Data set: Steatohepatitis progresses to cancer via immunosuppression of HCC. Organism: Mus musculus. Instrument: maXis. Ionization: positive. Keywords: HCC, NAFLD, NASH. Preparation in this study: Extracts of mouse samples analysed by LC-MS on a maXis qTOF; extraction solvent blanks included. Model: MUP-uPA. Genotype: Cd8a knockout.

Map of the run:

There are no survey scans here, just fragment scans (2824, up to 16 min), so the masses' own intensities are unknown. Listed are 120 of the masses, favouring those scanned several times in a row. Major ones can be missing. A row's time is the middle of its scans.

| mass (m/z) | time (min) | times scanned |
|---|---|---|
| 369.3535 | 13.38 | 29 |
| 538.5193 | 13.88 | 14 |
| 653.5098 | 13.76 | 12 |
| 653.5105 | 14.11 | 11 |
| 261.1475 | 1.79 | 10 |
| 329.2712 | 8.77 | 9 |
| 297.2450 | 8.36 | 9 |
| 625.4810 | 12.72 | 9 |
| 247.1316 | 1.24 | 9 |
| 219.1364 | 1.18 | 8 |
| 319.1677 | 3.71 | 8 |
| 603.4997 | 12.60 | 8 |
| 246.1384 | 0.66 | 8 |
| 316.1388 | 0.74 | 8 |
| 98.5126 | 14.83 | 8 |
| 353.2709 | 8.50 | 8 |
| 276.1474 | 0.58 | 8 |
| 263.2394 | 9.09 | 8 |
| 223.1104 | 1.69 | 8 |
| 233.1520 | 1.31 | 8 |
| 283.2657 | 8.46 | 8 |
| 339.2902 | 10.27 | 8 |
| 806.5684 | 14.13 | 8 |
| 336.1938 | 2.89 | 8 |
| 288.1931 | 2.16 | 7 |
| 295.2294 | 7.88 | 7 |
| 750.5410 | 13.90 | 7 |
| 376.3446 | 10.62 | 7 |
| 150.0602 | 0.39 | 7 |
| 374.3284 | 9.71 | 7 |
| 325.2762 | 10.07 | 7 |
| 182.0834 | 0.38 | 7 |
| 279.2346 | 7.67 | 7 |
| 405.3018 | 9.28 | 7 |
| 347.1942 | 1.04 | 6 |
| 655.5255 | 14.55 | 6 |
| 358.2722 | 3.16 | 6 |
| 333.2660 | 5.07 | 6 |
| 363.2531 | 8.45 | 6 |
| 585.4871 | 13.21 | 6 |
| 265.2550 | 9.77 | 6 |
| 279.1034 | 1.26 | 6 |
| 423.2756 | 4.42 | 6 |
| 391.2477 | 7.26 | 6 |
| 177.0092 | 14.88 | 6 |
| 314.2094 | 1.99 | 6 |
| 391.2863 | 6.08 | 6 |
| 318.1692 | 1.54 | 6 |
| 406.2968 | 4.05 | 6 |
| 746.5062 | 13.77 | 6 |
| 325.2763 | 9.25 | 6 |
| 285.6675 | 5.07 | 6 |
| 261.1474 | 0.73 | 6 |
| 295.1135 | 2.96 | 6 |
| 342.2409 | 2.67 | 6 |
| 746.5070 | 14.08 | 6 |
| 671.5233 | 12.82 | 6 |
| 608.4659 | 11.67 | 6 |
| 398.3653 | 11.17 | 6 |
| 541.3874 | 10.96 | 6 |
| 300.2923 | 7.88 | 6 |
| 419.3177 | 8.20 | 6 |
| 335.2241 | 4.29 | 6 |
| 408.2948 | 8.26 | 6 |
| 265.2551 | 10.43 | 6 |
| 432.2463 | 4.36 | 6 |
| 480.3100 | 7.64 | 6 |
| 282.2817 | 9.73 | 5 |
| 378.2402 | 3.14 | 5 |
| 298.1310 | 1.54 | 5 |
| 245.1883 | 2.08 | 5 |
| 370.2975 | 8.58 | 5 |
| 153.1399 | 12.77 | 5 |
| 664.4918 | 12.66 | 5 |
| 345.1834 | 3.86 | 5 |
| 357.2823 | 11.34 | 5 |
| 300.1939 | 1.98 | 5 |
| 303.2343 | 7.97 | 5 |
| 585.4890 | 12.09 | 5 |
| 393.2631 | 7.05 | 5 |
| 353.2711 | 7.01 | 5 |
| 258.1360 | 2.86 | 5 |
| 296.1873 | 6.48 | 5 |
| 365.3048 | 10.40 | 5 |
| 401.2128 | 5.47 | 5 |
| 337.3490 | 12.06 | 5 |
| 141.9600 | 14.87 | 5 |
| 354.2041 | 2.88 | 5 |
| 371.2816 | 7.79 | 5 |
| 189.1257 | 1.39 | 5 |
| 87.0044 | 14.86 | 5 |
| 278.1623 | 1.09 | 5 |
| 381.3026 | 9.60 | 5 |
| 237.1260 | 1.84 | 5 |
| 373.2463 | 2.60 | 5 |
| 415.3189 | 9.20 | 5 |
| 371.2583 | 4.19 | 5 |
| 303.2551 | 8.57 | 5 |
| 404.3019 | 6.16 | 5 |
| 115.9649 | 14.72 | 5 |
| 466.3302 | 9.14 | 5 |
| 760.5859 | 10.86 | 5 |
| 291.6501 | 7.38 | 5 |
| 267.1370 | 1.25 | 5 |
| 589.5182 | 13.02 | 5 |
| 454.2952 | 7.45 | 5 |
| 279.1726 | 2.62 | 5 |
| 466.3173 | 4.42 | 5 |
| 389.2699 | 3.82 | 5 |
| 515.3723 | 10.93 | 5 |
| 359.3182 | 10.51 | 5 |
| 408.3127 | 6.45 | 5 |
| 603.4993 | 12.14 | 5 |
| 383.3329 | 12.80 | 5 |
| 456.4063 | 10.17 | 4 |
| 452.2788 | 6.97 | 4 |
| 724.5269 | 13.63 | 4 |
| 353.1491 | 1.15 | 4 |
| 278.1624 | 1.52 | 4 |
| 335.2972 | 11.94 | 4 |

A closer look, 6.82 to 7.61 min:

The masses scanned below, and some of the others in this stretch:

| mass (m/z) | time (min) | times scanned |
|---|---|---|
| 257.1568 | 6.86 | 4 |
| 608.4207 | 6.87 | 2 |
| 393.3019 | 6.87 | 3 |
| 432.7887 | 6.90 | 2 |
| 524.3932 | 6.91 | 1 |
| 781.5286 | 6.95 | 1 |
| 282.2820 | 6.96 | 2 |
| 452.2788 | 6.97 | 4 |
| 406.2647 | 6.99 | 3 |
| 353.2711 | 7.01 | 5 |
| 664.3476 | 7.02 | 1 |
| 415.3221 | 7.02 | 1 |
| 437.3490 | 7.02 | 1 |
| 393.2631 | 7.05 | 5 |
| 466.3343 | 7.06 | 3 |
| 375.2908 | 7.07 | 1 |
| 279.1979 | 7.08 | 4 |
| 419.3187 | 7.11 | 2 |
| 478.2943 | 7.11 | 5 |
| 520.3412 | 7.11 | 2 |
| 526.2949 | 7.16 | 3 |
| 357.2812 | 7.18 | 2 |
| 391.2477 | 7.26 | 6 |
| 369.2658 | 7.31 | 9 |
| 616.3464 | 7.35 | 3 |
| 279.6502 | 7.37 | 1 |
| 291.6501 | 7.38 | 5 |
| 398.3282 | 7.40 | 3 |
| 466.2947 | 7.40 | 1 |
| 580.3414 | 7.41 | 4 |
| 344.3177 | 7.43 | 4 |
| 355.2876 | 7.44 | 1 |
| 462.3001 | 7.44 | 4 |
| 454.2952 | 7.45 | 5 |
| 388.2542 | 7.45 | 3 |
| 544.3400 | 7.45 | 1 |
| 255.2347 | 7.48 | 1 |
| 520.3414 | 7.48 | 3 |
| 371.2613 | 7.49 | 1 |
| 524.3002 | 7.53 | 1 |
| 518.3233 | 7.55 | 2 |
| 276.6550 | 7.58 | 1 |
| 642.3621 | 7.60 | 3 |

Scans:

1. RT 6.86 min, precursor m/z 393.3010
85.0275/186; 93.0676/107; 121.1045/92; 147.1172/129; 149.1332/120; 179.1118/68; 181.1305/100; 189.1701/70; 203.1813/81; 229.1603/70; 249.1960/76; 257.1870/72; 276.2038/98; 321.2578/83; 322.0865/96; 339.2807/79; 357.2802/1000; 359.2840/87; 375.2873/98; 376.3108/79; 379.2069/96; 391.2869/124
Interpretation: Composition C24H41O4+; not identified further. (p = 0.96). Likely class: Steroids and steroid derivatives.
Peak assignments: m/z 85.0275 C4H5O2+; m/z 147.1172 C11H15+; m/z 149.1332 C11H17+; m/z 203.1813 C15H23+; m/z 321.2578 C24H33+; m/z 357.2802 C24H37O2+ loss of 2 H2O
Possible structures for C24H40O4 [M+H]+ (probability): Hyodeoxycholic acid, CC(CCC(=O)O)C1CCC2C3CC(O)C4CC(O)CCC4(C)C3CCC12C, p=0.16; Deoxycholic acid, CC(CCC(=O)O)C1CCC2C3CCC4CC(O)CCC4(C)C3CC(O)C12C, p=0.04; CC(CCC(=O)O)C1CCC2C3CCC4CC(O)CCC4(CO)C3CCC12C, p=0.03; other, p=0.77

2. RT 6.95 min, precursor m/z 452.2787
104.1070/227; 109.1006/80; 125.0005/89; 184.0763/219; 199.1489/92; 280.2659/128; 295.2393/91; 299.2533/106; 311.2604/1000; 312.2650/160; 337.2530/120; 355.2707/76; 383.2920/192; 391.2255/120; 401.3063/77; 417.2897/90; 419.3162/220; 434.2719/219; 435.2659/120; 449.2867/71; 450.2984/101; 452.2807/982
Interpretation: Composition C21H43NO7P+; not identified further. (p = 0.97). Likely class: Glycerophospholipids.
Peak assignments: m/z 104.1070 C5H14NO+; m/z 109.1006 C8H13+; m/z 125.0005 C2H6O4P+; m/z 199.1489 C15H19+; m/z 280.2659 C18H34NO+; m/z 295.2393 C15H36O3P+; m/z 311.2604 C19H35O3+; m/z 337.2530 C17H38O4P+; m/z 391.2255 C19H36O6P+ loss of C2H7NO; m/z 434.2719 C21H41NO6P+ loss of H2O; m/z 452.2807 C21H43NO7P+ (precursor)

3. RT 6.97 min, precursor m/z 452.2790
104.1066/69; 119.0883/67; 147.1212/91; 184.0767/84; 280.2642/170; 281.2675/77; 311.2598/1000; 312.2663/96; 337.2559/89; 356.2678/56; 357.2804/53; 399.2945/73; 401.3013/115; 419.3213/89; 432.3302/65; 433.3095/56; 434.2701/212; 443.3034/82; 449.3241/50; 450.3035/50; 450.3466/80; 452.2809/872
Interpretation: Composition C21H43NO7P+; not identified further. (p = 0.97). Likely class: Glycerophospholipids.
Peak assignments: m/z 104.1066 C5H14NO+; m/z 184.0767 C12H10NO+; m/z 280.2642 C18H34NO+; m/z 311.2598 C19H35O3+; m/z 434.2701 C21H41NO6P+ loss of H2O; m/z 452.2809 C21H43NO7P+ (precursor)

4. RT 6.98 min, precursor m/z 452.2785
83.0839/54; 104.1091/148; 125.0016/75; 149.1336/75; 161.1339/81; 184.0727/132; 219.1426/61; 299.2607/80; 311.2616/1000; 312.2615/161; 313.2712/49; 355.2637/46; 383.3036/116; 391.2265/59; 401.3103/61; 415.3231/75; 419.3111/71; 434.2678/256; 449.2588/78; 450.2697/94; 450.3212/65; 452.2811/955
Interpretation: Composition C21H43NO7P+; not identified further. (p = 0.97). Likely class: Glycerophospholipids.
Peak assignments: m/z 104.1091 C5H14NO+; m/z 125.0016 C2H6O4P+; m/z 149.1336 C11H17+; m/z 161.1339 C12H17+; m/z 299.2607 C18H35O3+; m/z 311.2616 C19H35O3+; m/z 355.2637 C17H40O5P+ loss of C4H3NO2; m/z 391.2265 C19H36O6P+ loss of C2H7NO; m/z 434.2678 C21H41NO6P+ loss of H2O; m/z 452.2811 C21H43NO7P+ (precursor)

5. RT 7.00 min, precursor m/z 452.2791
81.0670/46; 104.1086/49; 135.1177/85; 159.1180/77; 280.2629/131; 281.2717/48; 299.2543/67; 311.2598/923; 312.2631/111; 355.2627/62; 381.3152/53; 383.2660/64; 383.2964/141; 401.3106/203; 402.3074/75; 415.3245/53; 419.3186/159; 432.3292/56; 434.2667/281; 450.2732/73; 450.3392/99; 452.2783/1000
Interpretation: Level 3: LPE 16:1 | C21H42NO7P | [M+H]+.
Peak assignments: m/z 135.1177 C10H15+; m/z 159.1180 C12H15+; m/z 280.2629 C18H34NO+; m/z 311.2598 C19H35O3+; m/z 355.2627 C17H40O5P+ loss of C4H3NO2; m/z 434.2667 C21H41NO6P+ loss of H2O; m/z 452.2783 C21H43NO7P+ (precursor)

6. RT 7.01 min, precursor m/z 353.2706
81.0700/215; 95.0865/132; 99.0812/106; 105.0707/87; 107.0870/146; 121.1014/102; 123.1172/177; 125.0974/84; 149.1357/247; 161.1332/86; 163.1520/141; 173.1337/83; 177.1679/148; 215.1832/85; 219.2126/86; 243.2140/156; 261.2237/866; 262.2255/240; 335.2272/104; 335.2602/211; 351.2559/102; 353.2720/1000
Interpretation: Ion C21H37O4+, likely [M+H]+ of C21H36O4; structure open. (p = 0.95). Likely class: Fatty Acyls.
Peak assignments: m/z 81.0700 C6H9+; m/z 95.0865 C7H11+; m/z 99.0812 C6H11O+; m/z 105.0707 C8H9+; m/z 107.0870 C8H11+; m/z 121.1014 C9H13+; m/z 123.1172 C9H15+; m/z 125.0974 C8H13O+; m/z 161.1332 C12H17+; m/z 173.1337 C13H17+; m/z 219.2126 C16H27+; m/z 243.2140 C18H27+; m/z 261.2237 C18H29O+ loss of C3H8O3; m/z 335.2602 C21H35O3+ loss of H2O; m/z 353.2720 C21H37O4+ (precursor)

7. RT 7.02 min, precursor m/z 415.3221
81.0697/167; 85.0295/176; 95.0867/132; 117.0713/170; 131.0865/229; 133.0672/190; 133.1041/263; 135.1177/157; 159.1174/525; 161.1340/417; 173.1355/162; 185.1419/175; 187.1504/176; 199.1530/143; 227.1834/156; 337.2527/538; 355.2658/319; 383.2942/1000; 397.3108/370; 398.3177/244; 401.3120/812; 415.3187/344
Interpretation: Composition C27H43O3+; not identified further. (p = 0.93). Likely class: Steroids and steroid derivatives.
Peak assignments: m/z 81.0697 C6H9+; m/z 85.0295 C4H5O2+; m/z 95.0867 C7H11+; m/z 117.0713 C9H9+; m/z 131.0865 C10H11+; m/z 133.0672 C9H9O+; m/z 135.1177 C10H15+; m/z 159.1174 C12H15+; m/z 161.1340 C12H17+; m/z 187.1504 C14H19+; m/z 337.2527 C24H33O+; m/z 355.2658 C24H35O2+ loss of C3H8O; m/z 383.2942 C26H39O2+ loss of CH4O; m/z 397.3108 C27H41O2+ loss of H2O

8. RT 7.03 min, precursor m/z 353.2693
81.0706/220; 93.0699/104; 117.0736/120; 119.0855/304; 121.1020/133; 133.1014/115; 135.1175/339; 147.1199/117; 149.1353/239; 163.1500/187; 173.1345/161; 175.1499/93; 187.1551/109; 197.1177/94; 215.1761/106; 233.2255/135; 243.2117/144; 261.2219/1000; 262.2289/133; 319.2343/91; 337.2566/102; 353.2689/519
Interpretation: Composition C21H37O4+; not identified further. (p = 0.99).
Peak assignments: m/z 81.0706 C6H9+; m/z 93.0699 C7H9+; m/z 119.0855 C9H11+; m/z 121.1020 C9H13+; m/z 133.1014 C10H13+; m/z 135.1175 C10H15+; m/z 163.1500 C12H19+; m/z 173.1345 C13H17+; m/z 175.1499 C13H19+; m/z 197.1177 C11H17O3+; m/z 243.2117 C18H27+; m/z 261.2219 C18H29O+ loss of C3H8O3; m/z 353.2689 C21H37O4+ (precursor)

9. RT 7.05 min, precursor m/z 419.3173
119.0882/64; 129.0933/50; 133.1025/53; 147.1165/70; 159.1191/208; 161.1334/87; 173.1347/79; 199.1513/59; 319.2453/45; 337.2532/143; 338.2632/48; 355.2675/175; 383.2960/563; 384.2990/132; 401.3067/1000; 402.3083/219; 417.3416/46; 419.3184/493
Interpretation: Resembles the [M+H]+ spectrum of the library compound (COC(=O)CCC(C)C1CCC2C3CC(=O)C4CC(O)CCC4(C)C3CCC12C, m/z 405.2999); the precursor differs by +CH2. (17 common, 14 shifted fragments) So [M+H]+ of C26H42O4. Probably one more CH2 (methylated form or homolog); the site is not known. The link is tentative.
Peak assignments: m/z 129.0933 C7H13O2+; m/z 133.1025 C10H13+; m/z 147.1165 C11H15+; m/z 159.1191 C12H15+; m/z 161.1334 C12H17+; m/z 173.1347 C13H17+; m/z 199.1513 C15H19+; m/z 319.2453 C24H31+; m/z 337.2532 C24H33O+; m/z 355.2675 C24H35O2+; m/z 383.2960 C26H39O2+ loss of 2 H2O; m/z 401.3067 C26H41O3+ loss of H2O

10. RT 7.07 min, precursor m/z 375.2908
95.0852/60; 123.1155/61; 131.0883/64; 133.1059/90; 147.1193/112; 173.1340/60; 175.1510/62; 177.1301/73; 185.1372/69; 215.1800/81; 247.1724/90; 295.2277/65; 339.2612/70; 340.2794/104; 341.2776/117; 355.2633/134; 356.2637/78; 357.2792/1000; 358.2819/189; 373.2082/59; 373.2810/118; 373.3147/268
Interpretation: Composition C24H39O3+; not identified further. (p = 1.00). Likely class: Steroids and steroid derivatives.
Peak assignments: m/z 95.0852 C7H11+; m/z 147.1193 C11H15+; m/z 173.1340 C13H17+; m/z 175.1510 C13H19+; m/z 177.1301 C12H17O+; m/z 215.1800 C16H23+; m/z 247.1724 C16H23O2+; m/z 295.2277 C18H31O3+ loss of C6H8; m/z 357.2792 C24H37O2+ loss of H2O

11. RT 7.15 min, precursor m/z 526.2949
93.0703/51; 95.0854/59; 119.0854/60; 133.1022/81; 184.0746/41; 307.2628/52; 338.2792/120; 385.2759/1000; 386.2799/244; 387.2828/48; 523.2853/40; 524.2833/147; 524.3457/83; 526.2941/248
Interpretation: [M+H]+ of LPE 22:6, C27H44NO7P (rule-based lipid annotation). The chain is known only by its carbons and double bonds.
Peak assignments: m/z 93.0703 C7H9+; m/z 95.0854 C7H11+; m/z 119.0854 C9H11+; m/z 133.1022 C10H13+; m/z 307.2628 C20H35O2+; m/z 385.2759 C25H37O3+; m/z 526.2941 C27H45NO7P+ (precursor)

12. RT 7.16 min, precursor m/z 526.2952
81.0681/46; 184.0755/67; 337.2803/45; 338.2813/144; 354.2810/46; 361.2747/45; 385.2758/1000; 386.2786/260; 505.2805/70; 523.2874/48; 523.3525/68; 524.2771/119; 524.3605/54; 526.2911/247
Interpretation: Composition C27H45NO7P+; not identified further. (p = 0.99). Likely class: Glycerophospholipids.
Peak assignments: m/z 361.2747 C23H37O3+; m/z 385.2758 C25H37O3+; m/z 526.2911 C27H45NO7P+ (precursor)

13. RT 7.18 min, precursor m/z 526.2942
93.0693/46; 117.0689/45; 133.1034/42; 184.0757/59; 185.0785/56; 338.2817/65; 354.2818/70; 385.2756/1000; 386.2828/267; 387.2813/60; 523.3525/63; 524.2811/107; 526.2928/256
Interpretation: Composition C27H45NO7P+; not identified further. (p = 0.99). Likely class: Glycerophospholipids.
Peak assignments: m/z 93.0693 C7H9+; m/z 133.1034 C10H13+; m/z 385.2756 C25H37O3+; m/z 386.2828 C21H41NO3P+; m/z 526.2928 C27H45NO7P+ (precursor)

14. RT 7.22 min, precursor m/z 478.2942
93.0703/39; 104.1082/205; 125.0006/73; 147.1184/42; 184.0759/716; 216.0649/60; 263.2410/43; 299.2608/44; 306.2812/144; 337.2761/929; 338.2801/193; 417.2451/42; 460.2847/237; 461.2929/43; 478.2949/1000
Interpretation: Composition C23H45NO7P+; not identified further. (p = 1.00). Likely class: Glycerophospholipids.
Peak assignments: m/z 93.0703 C7H9+; m/z 104.1082 C5H14NO+; m/z 125.0006 C2H6O4P+; m/z 147.1184 C11H15+; m/z 216.0649 C5H15NO6P+; m/z 263.2410 C18H31O+; m/z 299.2608 C18H35O3+; m/z 306.2812 C20H36NO+; m/z 337.2761 C21H37O3+; m/z 417.2451 C21H38O6P+ loss of C2H7NO; m/z 460.2847 C23H43NO6P+ loss of H2O; m/z 478.2949 C23H45NO7P+ (precursor)

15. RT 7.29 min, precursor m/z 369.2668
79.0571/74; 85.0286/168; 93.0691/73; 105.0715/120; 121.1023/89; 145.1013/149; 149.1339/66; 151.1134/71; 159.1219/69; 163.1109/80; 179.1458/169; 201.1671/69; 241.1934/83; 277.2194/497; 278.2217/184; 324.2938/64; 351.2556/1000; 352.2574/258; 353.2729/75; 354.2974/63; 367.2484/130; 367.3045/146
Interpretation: Best ion formula, uncertain: C21H37O5+. (p = 0.61).
Peak assignments: m/z 85.0286 C4H5O2+; m/z 93.0691 C7H9+; m/z 105.0715 C8H9+; m/z 121.1023 C9H13+; m/z 145.1013 C11H13+; m/z 149.1339 C11H17+; m/z 151.1134 C10H15O+; m/z 179.1458 C12H19O+; m/z 201.1671 C15H21+; m/z 277.2194 C18H29O2+ loss of C3H8O3; m/z 351.2556 C21H35O4+ loss of H2O

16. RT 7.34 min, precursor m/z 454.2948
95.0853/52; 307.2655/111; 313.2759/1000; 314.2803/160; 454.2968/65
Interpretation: Fragments are those of a lysophosphatidylethanolamine. Mass fits LPE 16:0, C21H44NO7P, as [M+H]+.
Peak assignments: m/z 95.0853 C7H11+; m/z 307.2655 C20H35O2+; m/z 313.2759 C19H37O3+; m/z 454.2968 C21H45NO7P+ (precursor)

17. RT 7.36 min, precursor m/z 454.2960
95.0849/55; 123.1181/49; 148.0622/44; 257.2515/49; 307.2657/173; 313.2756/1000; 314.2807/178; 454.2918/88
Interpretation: Fragments are those of a lysophosphatidylethanolamine. Mass fits LPE 16:0, C21H44NO7P, as [M+H]+. Branching and the place of the chain on the backbone are not determined.
Peak assignments: m/z 95.0849 C7H11+; m/z 123.1181 C9H15+; m/z 148.0622 C5H10NO4+; m/z 257.2515 C16H33O2+; m/z 307.2657 C20H35O2+; m/z 313.2756 C19H37O3+; m/z 454.2918 C21H45NO7P+ (precursor)

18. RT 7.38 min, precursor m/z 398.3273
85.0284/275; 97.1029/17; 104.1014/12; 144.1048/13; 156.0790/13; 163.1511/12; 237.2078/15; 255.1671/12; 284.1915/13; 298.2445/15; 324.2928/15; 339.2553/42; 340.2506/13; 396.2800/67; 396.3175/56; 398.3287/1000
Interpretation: Composition C23H44NO4+; not identified further. (p = 0.94). Likely class: Fatty Acyls.
Peak assignments: m/z 85.0284 C4H5O2+; m/z 97.1029 C7H13+; m/z 324.2928 C20H38NO2+ loss of C3H6O2; m/z 339.2553 C20H35O4+ loss of C3H9N; m/z 340.2506 C19H34NO4+ loss of C4H10; m/z 398.3287 C23H44NO4+ (precursor)

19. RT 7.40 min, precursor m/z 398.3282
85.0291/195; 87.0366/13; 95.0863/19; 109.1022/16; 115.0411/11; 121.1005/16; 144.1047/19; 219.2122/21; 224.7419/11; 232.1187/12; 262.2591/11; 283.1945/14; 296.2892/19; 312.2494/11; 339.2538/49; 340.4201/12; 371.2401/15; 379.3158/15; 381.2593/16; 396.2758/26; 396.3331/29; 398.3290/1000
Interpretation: Level 3: CAR 16:1 | C23H43NO4 | [M+H]+. The chain is known only by its carbons and double bonds.
Peak assignments: m/z 85.0291 C4H5O2+; m/z 95.0863 C7H11+; m/z 109.1022 C8H13+; m/z 115.0411 C5H7O3+; m/z 219.2122 C16H27+; m/z 283.1945 C16H27O4+; m/z 339.2538 C20H35O4+ loss of C3H9N; m/z 398.3290 C23H44NO4+ (precursor)

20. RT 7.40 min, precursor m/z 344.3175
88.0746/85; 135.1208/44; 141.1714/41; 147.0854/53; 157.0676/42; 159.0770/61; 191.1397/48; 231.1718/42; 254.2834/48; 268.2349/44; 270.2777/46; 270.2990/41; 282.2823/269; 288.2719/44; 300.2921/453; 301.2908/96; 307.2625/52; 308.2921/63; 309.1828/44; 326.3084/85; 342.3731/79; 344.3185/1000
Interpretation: Composition C20H42NO3+; not identified further. (p = 0.97).
Peak assignments: m/z 282.2823 C18H36NO+ loss of C2H6O2; m/z 300.2921 C18H38NO2+ loss of C2H4O; m/z 326.3084 C20H40NO2+ loss of H2O; m/z 344.3185 C20H42NO3+ (precursor)

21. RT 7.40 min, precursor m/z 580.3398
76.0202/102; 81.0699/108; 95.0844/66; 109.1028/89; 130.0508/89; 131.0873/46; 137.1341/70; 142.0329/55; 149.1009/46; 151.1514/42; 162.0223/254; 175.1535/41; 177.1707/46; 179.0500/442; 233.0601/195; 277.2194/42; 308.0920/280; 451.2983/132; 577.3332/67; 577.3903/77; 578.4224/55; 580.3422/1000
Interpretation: Tentatively CC(C)=CCCC(C)=CCCC(C)=CCCC(C)=CCSCC(NC(=O)CCC(N)C(=O)O)C(=O)NCC(=O)O or a related isomer (C30H49N3O6S, [M+H]+). (p = 0.60). Likely class: Carboxylic acids and derivatives.
Peak assignments: m/z 81.0699 C6H9+; m/z 109.1028 C8H13+; m/z 130.0508 C5H8NO3+; m/z 131.0873 C10H11+; m/z 137.1341 C10H17+; m/z 142.0329 C6H8NOS+; m/z 149.1009 C7H17OS+; m/z 162.0223 C5H8NO3S+; m/z 175.1535 C10H23S+; m/z 580.3422 C30H50N3O6S+ (precursor)

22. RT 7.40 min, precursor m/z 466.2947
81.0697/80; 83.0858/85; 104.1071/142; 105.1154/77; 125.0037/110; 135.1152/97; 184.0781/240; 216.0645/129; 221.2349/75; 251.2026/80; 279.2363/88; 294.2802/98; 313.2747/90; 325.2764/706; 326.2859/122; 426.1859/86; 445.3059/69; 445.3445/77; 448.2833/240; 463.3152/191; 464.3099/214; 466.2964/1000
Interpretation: Composition C22H45NO7P+; not identified further. (p = 0.91). Likely class: Glycerophospholipids.
Peak assignments: m/z 81.0697 C6H9+; m/z 83.0858 C6H11+; m/z 104.1071 C5H14NO+; m/z 184.0781 C12H10NO+; m/z 216.0645 C5H15NO6P+; m/z 251.2026 C16H27O2+; m/z 279.2363 C18H31O2+; m/z 294.2802 C19H36NO+; m/z 313.2747 C19H37O3+; m/z 325.2764 C20H37O3+; m/z 448.2833 C22H43NO6P+ loss of H2O; m/z 466.2964 C22H45NO7P+ (precursor)

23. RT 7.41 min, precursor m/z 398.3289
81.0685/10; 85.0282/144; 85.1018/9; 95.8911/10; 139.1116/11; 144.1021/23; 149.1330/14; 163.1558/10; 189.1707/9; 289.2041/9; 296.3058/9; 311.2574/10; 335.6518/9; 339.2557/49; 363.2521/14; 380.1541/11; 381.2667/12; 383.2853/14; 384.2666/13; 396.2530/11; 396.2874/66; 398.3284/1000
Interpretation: acylcarnitine; CAR 16:1; C23H43NO4; [M+H]+.
Peak assignments: m/z 85.0282 C4H5O2+; m/z 85.1018 C6H13+; m/z 139.1116 C9H15O+; m/z 144.1021 C7H14NO2+; m/z 149.1330 C11H17+; m/z 311.2574 C19H35O3+ loss of C4H9NO; m/z 339.2557 C20H35O4+ loss of C3H9N; m/z 398.3284 C23H44NO4+ (precursor)

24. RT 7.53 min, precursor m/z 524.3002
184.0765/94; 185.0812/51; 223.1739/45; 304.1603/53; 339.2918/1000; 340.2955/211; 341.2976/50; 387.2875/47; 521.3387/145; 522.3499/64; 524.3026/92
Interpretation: Composition C24H47NO9P+; not identified further. (p = 1.00). Likely class: Glycerophospholipids.
Peak assignments: m/z 184.0765 C12H10NO+; m/z 185.0812 C9H13O4+; m/z 339.2918 C21H39O3+; m/z 524.3026 C24H47NO9P+ (precursor)

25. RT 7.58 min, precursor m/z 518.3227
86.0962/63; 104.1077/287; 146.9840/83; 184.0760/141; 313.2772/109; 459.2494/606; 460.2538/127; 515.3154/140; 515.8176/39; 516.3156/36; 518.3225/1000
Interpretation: Level 3: C24H50NO7P | [M+Na]+ | LPC 16:0 or isomer. Belongs to lysophosphatidylcholine.
Peak assignments: m/z 86.0962 C5H12N+; m/z 104.1077 C5H14NO+; m/z 313.2772 C19H37O3+; m/z 459.2494 C21H41NaO7P+ loss of C3H9N; m/z 518.3225 C24H50NNaO7P+ (precursor)

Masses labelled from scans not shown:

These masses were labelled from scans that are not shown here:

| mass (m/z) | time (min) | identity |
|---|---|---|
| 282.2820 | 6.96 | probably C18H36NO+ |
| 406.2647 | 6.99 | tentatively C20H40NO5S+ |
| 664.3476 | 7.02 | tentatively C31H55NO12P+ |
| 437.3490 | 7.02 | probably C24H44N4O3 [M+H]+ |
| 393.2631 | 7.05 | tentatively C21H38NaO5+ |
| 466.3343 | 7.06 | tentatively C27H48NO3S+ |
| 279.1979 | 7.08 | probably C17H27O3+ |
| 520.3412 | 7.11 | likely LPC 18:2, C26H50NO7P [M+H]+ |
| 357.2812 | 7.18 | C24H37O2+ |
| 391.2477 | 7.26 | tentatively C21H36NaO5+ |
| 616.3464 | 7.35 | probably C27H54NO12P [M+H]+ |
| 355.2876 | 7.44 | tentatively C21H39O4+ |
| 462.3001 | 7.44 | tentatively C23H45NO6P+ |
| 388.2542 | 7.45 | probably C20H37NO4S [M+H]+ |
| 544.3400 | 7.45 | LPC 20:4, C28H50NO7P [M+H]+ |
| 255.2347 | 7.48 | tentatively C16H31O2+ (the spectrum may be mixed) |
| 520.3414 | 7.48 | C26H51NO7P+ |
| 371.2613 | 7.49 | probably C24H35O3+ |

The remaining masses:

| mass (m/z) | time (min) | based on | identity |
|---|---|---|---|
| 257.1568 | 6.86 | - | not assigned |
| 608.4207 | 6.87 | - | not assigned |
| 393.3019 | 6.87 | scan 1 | C24H41O4+ |
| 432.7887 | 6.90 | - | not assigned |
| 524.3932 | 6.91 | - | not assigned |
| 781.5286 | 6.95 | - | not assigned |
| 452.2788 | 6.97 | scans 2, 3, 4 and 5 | LPE 16:1, C21H42NO7P [M+H]+ |
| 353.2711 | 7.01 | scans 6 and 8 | probably C21H36O4 [M+H]+ |
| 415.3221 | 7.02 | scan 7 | C27H43O3+ |
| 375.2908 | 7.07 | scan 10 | C24H39O3+ |
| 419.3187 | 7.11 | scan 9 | probably C26H42O4 [M+H]+ |
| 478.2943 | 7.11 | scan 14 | C23H45NO7P+ |
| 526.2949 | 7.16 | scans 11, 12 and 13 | LPE 22:6, C27H44NO7P [M+H]+ |
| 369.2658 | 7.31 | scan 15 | tentatively C21H37O5+ |
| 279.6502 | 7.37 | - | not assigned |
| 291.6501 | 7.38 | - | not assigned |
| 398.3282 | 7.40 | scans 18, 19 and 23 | CAR 16:1, C23H43NO4 [M+H]+ |
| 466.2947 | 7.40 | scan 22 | C22H45NO7P+ |
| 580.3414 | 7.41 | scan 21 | tentatively CC(C)=CCCC(C)=CCCC(C)=CCCC(C)=CCSCC(NC(=O)CCC(N)C(=O)O)C(=O)NCC(=O)O or an isomer, C30H49N3O6S [M+H]+ |
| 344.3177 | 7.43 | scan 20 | C20H42NO3+ |
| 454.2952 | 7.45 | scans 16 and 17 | LPE 16:0, C21H44NO7P [M+H]+ |
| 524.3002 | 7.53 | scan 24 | C24H47NO9P+ |
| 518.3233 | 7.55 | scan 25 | tentatively LPC 16:0 or an isomer, C24H50NO7P [M+Na]+ |
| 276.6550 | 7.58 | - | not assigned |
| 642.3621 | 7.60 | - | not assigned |